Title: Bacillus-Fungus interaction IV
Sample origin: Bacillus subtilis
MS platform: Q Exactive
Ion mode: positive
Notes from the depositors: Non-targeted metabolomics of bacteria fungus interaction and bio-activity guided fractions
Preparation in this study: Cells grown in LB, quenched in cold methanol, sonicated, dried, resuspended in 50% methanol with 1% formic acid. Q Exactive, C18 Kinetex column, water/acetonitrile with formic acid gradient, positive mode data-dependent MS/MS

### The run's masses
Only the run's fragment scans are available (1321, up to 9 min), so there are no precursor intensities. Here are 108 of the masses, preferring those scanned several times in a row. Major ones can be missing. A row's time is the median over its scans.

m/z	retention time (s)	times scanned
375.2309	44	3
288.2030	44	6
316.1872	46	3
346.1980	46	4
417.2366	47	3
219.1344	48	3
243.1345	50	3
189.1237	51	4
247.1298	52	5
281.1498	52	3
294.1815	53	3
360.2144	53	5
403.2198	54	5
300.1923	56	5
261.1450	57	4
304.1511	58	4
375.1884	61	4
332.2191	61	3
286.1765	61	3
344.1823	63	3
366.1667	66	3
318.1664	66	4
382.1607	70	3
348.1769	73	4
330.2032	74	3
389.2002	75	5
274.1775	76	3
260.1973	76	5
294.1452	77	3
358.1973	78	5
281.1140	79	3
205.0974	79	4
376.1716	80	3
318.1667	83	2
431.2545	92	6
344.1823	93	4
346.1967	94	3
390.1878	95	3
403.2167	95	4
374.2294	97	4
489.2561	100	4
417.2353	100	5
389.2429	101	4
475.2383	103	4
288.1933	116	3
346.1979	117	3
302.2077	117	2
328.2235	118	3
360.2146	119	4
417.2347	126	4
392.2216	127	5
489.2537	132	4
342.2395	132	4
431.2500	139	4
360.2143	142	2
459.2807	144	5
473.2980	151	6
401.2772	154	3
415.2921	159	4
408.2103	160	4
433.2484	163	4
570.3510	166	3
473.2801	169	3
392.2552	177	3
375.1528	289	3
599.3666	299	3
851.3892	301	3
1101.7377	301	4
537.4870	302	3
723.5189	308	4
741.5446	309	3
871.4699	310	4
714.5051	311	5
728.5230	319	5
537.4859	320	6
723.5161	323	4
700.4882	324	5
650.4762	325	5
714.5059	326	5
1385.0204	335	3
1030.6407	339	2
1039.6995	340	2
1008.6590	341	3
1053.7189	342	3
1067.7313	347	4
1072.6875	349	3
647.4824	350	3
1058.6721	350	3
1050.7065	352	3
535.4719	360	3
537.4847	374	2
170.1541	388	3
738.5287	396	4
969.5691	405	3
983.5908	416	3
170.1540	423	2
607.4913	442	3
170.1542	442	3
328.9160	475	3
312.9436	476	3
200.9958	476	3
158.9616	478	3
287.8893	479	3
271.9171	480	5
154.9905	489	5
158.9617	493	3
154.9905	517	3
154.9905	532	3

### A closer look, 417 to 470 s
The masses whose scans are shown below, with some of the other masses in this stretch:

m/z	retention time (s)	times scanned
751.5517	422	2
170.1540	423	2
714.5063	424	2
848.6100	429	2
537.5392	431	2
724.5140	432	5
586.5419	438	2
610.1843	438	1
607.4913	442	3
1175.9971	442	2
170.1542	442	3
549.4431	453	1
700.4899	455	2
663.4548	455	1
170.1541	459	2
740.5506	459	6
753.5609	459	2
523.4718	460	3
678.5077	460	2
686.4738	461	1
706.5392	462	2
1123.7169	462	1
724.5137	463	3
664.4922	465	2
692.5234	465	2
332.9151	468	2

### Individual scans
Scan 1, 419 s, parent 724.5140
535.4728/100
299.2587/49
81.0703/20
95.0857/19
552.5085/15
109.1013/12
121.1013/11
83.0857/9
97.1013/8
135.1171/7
Lipid: PG 31:1 (C37H71O10P, [M+NH4]+).
Peak assignments: 535.4728 C34H63O4+; 299.2587 C18H35O3+; 135.1171 C10H15+; 121.1013 C9H13+; 109.1013 C8H13+; 97.1013 C7H13+; 95.0857 C7H11+; 83.0857 C6H11+; 81.0703 C6H9+

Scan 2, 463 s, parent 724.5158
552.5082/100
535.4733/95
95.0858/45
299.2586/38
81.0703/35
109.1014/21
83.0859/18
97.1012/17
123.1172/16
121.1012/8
PG 31:1, C37H71O10P, [M+NH4]+; phosphatidylglycerol (or its isomer BMP) by its class-specific fragments.
Peak assignments: 535.4733 C34H63O4+; 299.2586 C18H35O3+; 123.1172 C9H15+; 121.1012 C9H13+; 109.1014 C8H13+; 97.1012 C7H13+; 95.0858 C7H11+; 83.0859 C6H11+; 81.0703 C6H9+

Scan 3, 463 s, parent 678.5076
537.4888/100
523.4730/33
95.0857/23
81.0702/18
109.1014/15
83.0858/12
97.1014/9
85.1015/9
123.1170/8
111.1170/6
Fragments are those of a phosphatidylethanolamine. Mass fits PE 31:0, C36H72NO8P, as [M+H]+.
Peak assignments: 537.4888 C34H65O4+ loss of C2H8NO4P; 523.4730 C33H63O4+ loss of C3H10NO4P; 123.1170 C9H15+; 111.1170 C8H15+; 109.1014 C8H13+; 97.1014 C7H13+; 95.0857 C7H11+; 85.1015 C6H13+; 83.0858 C6H11+; 81.0702 C6H9+

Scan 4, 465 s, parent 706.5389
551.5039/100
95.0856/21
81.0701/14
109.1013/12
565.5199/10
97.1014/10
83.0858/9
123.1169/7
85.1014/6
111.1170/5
Composition C38H77NO8P+; not identified further. Estimated probability 1.00. Class: Glycerophospholipids.
Peak assignments: 565.5199 C36H69O4+ loss of C2H8NO4P; 551.5039 C35H67O4+ loss of C3H10NO4P; 123.1169 C9H15+; 111.1170 C8H15+; 109.1013 C8H13+; 97.1014 C7H13+; 95.0856 C7H11+; 85.1014 C6H13+; 83.0858 C6H11+; 81.0701 C6H9+

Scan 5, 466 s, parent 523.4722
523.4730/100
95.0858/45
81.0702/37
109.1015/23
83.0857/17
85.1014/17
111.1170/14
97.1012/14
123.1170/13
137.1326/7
Best ion formula, uncertain: C33H63O4+. Estimated probability 0.66.
Peak assignments: 523.4730 precursor; 137.1326 C10H17+; 123.1170 C9H15+; 111.1170 C8H15+; 109.1015 C8H13+; 97.1012 C7H13+; 95.0858 C7H11+; 85.1014 C6H13+; 83.0857 C6H11+; 81.0702 C6H9+

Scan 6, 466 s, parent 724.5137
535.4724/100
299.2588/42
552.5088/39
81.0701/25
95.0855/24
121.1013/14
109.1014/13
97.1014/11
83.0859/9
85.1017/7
Lipid: PG 31:1 (C37H71O10P, [M+NH4]+). Only the total of carbons and double bonds is known.
Peak assignments: 535.4724 C34H63O4+; 299.2588 C18H35O3+; 121.1013 C9H13+; 109.1014 C8H13+; 97.1014 C7H13+; 95.0855 C7H11+; 85.1017 C6H13+; 83.0859 C6H11+; 81.0701 C6H9+

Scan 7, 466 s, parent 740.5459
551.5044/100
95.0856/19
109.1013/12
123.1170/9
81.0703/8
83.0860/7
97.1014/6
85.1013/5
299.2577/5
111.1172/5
phosphatidylglycerol (or its isomer BMP); PG 32:0; C38H75O10P; [M+NH4]+.
Peak assignments: 551.5044 C35H67O4+; 299.2577 C18H35O3+; 123.1170 C9H15+; 111.1172 C8H15+; 109.1013 C8H13+; 97.1014 C7H13+; 95.0856 C7H11+; 85.1013 C6H13+; 83.0860 C6H11+; 81.0703 C6H9+

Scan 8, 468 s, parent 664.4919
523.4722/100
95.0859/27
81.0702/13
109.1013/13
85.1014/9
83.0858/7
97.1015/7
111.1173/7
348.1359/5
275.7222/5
Fragments are those of a phosphatidylethanolamine. Mass fits PE 30:0, C35H70NO8P, as [M+H]+.
Peak assignments: 523.4722 C33H63O4+ loss of C2H8NO4P; 111.1173 C8H15+; 109.1013 C8H13+; 97.1015 C7H13+; 95.0859 C7H11+; 85.1014 C6H13+; 83.0858 C6H11+; 81.0702 C6H9+

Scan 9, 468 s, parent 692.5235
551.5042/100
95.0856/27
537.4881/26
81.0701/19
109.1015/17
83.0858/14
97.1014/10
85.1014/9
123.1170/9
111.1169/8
Fragments are those of a phosphatidylethanolamine. Mass fits PE 32:0, C37H74NO8P, as [M+H]+. Only the total of carbons and double bonds is known.
Peak assignments: 551.5042 C35H67O4+ loss of C2H8NO4P; 537.4881 C34H65O4+ loss of C3H10NO4P; 123.1170 C9H15+; 111.1169 C8H15+; 109.1015 C8H13+; 97.1014 C7H13+; 95.0856 C7H11+; 85.1014 C6H13+; 83.0858 C6H11+; 81.0701 C6H9+

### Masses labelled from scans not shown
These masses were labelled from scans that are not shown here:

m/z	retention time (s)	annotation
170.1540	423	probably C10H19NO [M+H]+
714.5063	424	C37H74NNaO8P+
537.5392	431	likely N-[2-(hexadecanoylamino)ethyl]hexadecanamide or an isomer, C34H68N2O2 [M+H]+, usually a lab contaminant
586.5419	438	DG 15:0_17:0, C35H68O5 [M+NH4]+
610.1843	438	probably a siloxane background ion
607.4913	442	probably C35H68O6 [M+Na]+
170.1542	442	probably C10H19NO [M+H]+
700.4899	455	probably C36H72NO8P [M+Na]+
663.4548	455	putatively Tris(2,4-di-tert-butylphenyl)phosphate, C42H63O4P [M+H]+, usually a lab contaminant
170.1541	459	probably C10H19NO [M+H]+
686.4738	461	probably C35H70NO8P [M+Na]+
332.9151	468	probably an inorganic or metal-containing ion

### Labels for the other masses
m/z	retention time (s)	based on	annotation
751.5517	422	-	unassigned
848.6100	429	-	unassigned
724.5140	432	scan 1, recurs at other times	PG 31:1 or its isomer BMP, C37H71O10P [M+NH4]+ (perhaps background, or a peak's tail)
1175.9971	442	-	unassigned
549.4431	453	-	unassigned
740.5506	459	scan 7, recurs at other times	PG 32:0 or its isomer BMP, C38H75O10P [M+NH4]+ (perhaps background, or a peak's tail)
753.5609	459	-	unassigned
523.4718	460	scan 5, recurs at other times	tentatively C33H63O4+ (perhaps background, or a peak's tail)
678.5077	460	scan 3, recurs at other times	PE 31:0, C36H72NO8P [M+H]+ (perhaps background, or a peak's tail)
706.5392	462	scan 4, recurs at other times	C38H77NO8P+ (perhaps background, or a peak's tail)
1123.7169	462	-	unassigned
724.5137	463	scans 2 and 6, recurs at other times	PG 31:1 or its isomer BMP, C37H71O10P [M+NH4]+ (perhaps background, or a peak's tail)
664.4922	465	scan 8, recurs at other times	PE 30:0, C35H70NO8P [M+H]+ (perhaps background, or a peak's tail)
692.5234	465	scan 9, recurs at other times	PE 32:0, C37H74NO8P [M+H]+ (perhaps background, or a peak's tail)